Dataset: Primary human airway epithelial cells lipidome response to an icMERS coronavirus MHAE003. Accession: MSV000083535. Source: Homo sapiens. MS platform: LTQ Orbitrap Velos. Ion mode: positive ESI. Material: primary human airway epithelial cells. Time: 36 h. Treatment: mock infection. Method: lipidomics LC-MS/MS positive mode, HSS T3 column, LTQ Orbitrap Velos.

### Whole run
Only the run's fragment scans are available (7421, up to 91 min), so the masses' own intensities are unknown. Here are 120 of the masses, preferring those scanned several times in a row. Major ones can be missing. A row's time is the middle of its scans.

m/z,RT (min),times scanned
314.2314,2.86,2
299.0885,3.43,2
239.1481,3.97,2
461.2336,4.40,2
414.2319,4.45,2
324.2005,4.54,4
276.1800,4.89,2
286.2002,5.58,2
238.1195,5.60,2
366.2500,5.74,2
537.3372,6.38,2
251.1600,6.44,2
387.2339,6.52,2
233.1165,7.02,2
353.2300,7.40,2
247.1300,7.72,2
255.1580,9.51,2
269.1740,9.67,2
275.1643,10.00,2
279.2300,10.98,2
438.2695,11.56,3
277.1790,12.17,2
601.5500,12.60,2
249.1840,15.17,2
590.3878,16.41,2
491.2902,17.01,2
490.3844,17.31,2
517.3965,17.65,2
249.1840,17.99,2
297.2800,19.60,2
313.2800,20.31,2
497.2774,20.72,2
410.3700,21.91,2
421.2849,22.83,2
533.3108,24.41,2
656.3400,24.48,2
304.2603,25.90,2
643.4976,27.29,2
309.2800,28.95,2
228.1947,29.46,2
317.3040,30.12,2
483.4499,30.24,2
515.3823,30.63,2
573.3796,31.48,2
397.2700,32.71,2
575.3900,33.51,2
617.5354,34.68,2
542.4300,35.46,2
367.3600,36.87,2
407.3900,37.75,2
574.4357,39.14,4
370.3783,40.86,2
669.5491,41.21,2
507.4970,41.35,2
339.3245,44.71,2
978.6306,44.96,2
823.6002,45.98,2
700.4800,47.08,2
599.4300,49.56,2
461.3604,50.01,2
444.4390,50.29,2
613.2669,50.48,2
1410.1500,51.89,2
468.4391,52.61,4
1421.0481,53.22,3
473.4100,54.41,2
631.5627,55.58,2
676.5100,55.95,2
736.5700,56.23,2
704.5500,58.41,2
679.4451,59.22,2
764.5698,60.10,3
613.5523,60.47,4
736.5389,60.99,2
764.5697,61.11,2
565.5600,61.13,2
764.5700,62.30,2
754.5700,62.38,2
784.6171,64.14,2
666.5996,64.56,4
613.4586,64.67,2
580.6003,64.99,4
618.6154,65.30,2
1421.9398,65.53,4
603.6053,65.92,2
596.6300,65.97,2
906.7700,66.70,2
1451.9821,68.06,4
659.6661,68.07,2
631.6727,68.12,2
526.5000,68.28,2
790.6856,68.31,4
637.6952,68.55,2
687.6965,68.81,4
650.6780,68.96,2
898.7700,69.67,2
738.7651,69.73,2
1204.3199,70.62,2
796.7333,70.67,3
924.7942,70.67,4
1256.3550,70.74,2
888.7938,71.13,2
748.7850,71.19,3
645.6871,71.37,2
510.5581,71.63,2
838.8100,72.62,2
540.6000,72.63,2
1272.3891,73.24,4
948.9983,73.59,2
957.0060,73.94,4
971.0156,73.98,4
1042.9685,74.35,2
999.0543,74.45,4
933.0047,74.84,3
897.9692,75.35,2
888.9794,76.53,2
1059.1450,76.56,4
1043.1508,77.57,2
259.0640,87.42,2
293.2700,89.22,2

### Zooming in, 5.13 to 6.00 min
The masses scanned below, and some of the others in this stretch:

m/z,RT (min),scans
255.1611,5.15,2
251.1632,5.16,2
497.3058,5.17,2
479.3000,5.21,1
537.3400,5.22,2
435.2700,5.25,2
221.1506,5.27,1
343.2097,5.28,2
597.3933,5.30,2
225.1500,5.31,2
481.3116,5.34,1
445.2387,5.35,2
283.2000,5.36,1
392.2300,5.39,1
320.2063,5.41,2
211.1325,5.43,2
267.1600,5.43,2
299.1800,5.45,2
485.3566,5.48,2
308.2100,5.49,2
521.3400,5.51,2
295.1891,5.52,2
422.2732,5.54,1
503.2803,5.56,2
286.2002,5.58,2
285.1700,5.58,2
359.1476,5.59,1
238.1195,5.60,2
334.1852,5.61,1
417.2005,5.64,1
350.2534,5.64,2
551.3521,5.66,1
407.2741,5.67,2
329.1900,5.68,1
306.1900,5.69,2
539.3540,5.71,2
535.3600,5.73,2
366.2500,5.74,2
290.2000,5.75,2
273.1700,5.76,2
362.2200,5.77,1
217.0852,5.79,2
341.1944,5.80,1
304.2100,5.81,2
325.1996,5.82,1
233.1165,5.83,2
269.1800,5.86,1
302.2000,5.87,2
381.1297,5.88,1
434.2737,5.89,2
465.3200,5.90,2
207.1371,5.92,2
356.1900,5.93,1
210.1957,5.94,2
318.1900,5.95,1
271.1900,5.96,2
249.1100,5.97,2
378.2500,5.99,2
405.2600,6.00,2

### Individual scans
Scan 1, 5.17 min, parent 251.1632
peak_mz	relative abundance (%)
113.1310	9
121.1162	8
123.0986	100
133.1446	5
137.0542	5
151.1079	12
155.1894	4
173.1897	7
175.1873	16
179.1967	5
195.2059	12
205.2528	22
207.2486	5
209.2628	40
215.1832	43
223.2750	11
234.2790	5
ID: Composition C15H23O3+; not identified further. This scan alone may not settle the call. Much of the strong signal is not assigned to this ion.

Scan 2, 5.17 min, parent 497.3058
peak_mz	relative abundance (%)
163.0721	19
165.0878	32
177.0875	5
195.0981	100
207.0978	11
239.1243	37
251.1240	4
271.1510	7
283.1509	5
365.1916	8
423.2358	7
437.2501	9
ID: Tentative formulas, best first: C25H46NaO8+, score 0.16.

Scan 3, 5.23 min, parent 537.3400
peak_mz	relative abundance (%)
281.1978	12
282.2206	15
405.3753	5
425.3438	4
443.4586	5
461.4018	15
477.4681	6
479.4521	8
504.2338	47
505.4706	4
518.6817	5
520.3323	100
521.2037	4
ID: Reads as siloxane background ion. This scan alone may not settle the call. Estimated probability 0.93.

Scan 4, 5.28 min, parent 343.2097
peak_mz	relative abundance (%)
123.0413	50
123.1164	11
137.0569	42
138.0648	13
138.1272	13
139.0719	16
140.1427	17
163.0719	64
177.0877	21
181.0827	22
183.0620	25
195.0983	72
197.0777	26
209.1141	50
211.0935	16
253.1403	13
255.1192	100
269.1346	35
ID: By mass alone: 140.1427 C9H18N+, 138.1272 C9H16N+, 123.1164 C9H15+.

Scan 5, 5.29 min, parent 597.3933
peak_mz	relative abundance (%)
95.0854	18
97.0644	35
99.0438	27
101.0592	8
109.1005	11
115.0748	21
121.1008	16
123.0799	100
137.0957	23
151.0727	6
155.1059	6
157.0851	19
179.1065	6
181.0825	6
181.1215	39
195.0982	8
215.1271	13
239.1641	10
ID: By mass alone: 121.1008 C9H13+, 109.1005 C8H13+, 95.0854 C7H11+.

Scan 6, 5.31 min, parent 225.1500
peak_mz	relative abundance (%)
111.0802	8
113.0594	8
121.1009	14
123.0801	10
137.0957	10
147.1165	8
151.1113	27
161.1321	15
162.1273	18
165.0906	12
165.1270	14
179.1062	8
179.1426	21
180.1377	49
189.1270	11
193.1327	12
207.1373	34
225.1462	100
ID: By mass alone: 162.1273 C11H16N+, 161.1321 C12H17+, 147.1165 C11H15+, 121.1009 C9H13+.

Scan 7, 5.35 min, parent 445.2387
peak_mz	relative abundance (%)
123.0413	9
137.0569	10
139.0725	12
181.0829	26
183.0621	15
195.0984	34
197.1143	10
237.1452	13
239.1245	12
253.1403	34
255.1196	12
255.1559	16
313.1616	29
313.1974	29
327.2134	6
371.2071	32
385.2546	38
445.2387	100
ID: Tentative composition C20H38NaO9+. Estimated probability 0.69.
Peak assignments:
- 445.2387 C20H38NaO9+ precursor
- 371.2071 C19H31O7+
- 313.1974 C15H30NaO5+
- 313.1616 C14H26NaO6+
- 255.1559 C12H24NaO4+
- 255.1196 C11H20NaO5+
- 253.1403 C12H22NaO4+
- 239.1245 C11H20NaO4+
- 237.1452 C12H22NaO3+
- 197.1143 C9H18NaO3+
- 195.0984 C9H16NaO3+
- 183.0621 C7H12NaO4+
- 181.0829 C8H14NaO3+
- 139.0725 C6H12NaO2+
- 137.0569 C6H10NaO2+
- 123.0413 C5H8NaO2+

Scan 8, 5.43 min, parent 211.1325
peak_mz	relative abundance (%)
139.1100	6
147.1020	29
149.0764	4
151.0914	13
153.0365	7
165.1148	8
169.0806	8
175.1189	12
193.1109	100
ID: Composition C12H19O3+; not identified further. This scan alone may not settle the call. Much of the strong signal is not assigned to this ion.

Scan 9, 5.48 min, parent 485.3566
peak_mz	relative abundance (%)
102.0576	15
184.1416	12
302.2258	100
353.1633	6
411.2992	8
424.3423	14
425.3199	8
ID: Composition C26H49N2O6+; not identified further. This scan alone may not settle the call. Much of the strong signal is not assigned to this ion.

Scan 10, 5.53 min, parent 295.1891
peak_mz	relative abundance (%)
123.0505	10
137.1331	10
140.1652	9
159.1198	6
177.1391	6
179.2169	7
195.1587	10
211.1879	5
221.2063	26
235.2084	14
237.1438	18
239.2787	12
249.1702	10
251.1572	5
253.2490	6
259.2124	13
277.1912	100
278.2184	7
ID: Composition C17H27O4+; not identified further. This scan alone may not settle the call. Much of the strong signal is not assigned to this ion.

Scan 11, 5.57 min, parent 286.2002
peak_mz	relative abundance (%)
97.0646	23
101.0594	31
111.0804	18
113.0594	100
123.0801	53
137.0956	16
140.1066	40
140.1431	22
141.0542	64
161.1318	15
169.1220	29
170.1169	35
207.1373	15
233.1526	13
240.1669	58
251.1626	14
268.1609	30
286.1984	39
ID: Tentative composition C15H28NO4+. This scan alone may not settle the call. Estimated probability 0.74.
Peak assignments:
- 286.1984 C15H28NO4+ precursor
- 251.1626 C15H23O3+ loss of H2O + NH3
- 233.1526 C15H21O2+ loss of 2 H2O + NH3
- 207.1373 C13H19O2+
- 170.1169 C9H16NO2+
- 169.1220 C10H17O2+
- 161.1318 C12H17+
- 141.0542 C7H9O3+
- 140.1431 C9H18N+
- 140.1066 C8H14NO+
- 137.0956 C9H13O+
- 123.0801 C8H11O+
- 113.0594 C6H9O2+
- 111.0804 C7H11O+
- 101.0594 C5H9O2+
- 97.0646 C6H9O+

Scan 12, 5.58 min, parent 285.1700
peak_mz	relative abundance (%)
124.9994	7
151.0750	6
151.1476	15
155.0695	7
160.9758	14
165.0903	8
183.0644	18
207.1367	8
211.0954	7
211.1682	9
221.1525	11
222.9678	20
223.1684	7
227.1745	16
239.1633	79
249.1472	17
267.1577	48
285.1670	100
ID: Tentative composition C15H25O5+. This scan alone may not settle the call. Estimated probability 0.74.
Peak assignments:
- 285.1670 C15H25O5+ precursor
- 267.1577 C15H23O4+ loss of H2O
- 249.1472 C15H21O3+ loss of 2 H2O
- 239.1633 C14H23O3+ loss of CH2O2
- 223.1684 C14H23O2+ loss of CH2O3
- 221.1525 C14H21O2+ loss of CH2O2 + H2O
- 211.1682 C13H23O2+ loss of C2H2O3
- 211.0954 C11H15O4+ loss of C4H10O
- 207.1367 C13H19O2+ loss of C2H6O3
- 183.0644 C9H11O4+
- 165.0903 C10H13O2+
- 155.0695 C8H11O3+
- 151.1476 C11H19+
- 151.0750 C9H11O2+

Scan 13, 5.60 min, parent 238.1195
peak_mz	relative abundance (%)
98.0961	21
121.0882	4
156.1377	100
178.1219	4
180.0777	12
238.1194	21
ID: By mass alone: 98.0961 C6H12N+. Tentative formulas, best first: C9H21NO4P+, score 0.23.

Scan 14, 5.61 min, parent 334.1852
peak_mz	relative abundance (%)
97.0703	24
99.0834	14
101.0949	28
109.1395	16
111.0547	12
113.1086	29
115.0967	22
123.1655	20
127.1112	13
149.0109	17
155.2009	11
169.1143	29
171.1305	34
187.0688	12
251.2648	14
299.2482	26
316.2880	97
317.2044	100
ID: Composition C15H28NO7+; not identified further. This scan alone may not settle the call. Much of the strong signal is not assigned to this ion.

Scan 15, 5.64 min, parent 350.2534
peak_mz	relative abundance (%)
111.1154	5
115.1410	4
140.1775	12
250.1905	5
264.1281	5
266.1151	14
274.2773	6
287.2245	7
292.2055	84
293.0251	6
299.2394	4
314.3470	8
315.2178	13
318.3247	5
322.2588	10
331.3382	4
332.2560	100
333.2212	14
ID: Losses from the precursor: CO to 322.2588, H2O + NH3 to 315.2178.

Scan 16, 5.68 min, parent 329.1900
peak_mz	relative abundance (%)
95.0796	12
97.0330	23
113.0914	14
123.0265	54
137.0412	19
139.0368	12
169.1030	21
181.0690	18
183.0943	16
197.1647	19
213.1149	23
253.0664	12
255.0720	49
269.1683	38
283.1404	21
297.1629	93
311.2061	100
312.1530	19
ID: Losses from the precursor: CH4O to 297.1629, C2H4O2 to 269.1683.

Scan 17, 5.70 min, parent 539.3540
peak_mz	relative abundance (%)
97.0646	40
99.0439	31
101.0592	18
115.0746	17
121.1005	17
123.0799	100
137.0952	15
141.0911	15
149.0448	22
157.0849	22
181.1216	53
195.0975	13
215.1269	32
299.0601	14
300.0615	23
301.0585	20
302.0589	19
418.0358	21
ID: Tentative composition C28H52NaO8+. This scan alone may not settle the call. Estimated probability 0.69.
Peak assignments:
- 215.1269 C11H19O4+
- 195.0975 C9H16NaO3+
- 181.1216 C11H17O2+
- 157.0849 C8H13O3+
- 149.0448 C5H9O5+
- 141.0911 C8H13O2+
- 137.0952 C9H13O+
- 123.0799 C8H11O+
- 121.1005 C9H13+
- 115.0746 C6H11O2+
- 101.0592 C5H9O2+
- 99.0439 C5H7O2+
- 97.0646 C6H9O+

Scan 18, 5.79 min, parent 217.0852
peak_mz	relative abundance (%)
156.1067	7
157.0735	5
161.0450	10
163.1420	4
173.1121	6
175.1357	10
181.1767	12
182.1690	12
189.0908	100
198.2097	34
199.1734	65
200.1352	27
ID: Tentative composition C13H13O3+. Much of the strong signal is not assigned to this ion.

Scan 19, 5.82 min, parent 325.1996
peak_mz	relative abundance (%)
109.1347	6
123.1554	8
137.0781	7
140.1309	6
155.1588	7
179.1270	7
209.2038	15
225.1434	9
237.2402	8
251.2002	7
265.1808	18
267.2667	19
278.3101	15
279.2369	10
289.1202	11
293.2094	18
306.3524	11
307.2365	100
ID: Composition C18H29O5+; not identified further. This scan alone may not settle the call. Much of the strong signal is not assigned to this ion.

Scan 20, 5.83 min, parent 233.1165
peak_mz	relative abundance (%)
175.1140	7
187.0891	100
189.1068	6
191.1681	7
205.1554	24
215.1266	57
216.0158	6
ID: Composition C14H17O3+; not identified further. This scan alone may not settle the call. Much of the strong signal is not assigned to this ion.

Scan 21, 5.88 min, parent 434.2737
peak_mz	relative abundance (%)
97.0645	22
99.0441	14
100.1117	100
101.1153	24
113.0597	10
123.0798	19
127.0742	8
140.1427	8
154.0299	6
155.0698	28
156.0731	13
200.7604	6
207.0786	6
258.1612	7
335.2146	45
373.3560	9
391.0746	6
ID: By mass alone: 140.1427 C9H18N+, 100.1117 C6H14N+.

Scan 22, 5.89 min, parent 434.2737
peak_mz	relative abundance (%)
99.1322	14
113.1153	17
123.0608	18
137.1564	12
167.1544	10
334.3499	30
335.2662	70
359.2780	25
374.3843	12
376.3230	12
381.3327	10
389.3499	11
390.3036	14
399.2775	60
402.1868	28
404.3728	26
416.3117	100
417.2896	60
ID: By mass alone: 167.1544 C10H19N2+.

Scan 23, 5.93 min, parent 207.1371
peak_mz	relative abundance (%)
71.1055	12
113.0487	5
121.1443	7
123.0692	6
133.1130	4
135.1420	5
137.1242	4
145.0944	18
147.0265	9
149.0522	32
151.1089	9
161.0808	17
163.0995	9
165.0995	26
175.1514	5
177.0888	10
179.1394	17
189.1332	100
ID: Composition C13H19O2+; not identified further. This scan alone may not settle the call. Much of the strong signal is not assigned to this ion.

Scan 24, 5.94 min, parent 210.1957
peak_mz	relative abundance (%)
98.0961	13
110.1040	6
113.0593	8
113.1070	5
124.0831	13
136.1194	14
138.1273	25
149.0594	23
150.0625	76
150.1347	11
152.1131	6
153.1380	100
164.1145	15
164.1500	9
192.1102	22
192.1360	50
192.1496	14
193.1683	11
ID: Tentative composition C12H24N3+.

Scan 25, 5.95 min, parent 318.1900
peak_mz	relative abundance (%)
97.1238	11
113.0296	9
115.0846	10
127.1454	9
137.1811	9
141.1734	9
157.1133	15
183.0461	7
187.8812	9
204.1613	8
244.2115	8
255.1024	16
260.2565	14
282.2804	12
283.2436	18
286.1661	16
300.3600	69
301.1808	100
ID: Tentative composition C15H28NO6+. This scan alone may not settle the call. Much of the strong signal is not assigned to this ion.

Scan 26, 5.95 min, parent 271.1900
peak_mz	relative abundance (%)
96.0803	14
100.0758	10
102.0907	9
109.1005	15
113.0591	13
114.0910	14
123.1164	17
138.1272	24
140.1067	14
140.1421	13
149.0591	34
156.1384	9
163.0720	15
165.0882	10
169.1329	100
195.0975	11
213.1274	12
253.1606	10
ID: Tentative composition C15H27O4+. This scan alone may not settle the call.

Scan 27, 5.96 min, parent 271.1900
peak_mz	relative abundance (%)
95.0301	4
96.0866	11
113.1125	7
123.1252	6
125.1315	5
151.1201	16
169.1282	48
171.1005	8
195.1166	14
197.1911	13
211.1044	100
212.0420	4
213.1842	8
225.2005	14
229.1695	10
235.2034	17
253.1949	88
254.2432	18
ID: Tentative composition C15H27O4+. This scan alone may not settle the call. Much of the strong signal is not assigned to this ion.

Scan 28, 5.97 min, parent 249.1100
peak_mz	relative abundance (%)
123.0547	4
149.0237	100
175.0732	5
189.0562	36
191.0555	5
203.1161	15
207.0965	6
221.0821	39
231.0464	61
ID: Composition C14H17O4+; not identified further. This scan alone may not settle the call.

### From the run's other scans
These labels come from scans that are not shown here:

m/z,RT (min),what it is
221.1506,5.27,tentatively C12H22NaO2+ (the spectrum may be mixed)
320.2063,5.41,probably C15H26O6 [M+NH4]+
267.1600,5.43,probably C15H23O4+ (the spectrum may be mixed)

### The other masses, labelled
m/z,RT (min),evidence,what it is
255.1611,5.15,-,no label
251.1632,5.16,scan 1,probably C15H23O3+ (the spectrum may be mixed)
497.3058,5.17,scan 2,no label
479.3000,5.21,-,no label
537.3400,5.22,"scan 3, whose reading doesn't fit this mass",no label
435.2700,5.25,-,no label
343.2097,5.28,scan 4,no label
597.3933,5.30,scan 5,no label
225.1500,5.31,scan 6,no label
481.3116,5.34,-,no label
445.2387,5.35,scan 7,tentatively C20H38NaO9+
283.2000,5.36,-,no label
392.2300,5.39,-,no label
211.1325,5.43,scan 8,probably C12H19O3+ (the spectrum may be mixed)
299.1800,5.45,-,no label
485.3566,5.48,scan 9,probably C26H49N2O6+ (the spectrum may be mixed)
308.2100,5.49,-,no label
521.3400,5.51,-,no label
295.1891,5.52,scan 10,probably C17H27O4+ (the spectrum may be mixed)
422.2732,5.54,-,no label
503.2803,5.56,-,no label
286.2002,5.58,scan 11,tentatively C15H28NO4+
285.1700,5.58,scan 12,tentatively C15H25O5+
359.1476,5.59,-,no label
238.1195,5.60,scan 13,no label
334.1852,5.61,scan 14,probably C15H28NO7+ (the spectrum may be mixed)
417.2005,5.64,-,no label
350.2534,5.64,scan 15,no label
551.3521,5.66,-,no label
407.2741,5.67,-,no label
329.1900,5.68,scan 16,no label
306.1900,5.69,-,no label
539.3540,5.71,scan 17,tentatively C28H52NaO8+
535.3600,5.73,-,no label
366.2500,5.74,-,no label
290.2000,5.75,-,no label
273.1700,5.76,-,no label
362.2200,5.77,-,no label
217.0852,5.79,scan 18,tentatively C13H13O3+ (the spectrum may be mixed)
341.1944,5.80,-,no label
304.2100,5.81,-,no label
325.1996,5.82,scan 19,probably C18H29O5+ (the spectrum may be mixed)
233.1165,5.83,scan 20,probably C14H17O3+ (the spectrum may be mixed)
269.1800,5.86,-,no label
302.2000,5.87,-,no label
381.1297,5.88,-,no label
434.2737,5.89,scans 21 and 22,no label
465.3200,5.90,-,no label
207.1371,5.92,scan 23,probably C13H19O2+ (the spectrum may be mixed)
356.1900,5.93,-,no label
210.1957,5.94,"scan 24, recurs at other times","tentatively C12H24N3+ (perhaps background, or a peak's tail)"
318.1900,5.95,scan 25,tentatively C15H28NO6+ (the spectrum may be mixed)
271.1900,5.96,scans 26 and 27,tentatively C15H27O4+
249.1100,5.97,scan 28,probably C14H17O4+
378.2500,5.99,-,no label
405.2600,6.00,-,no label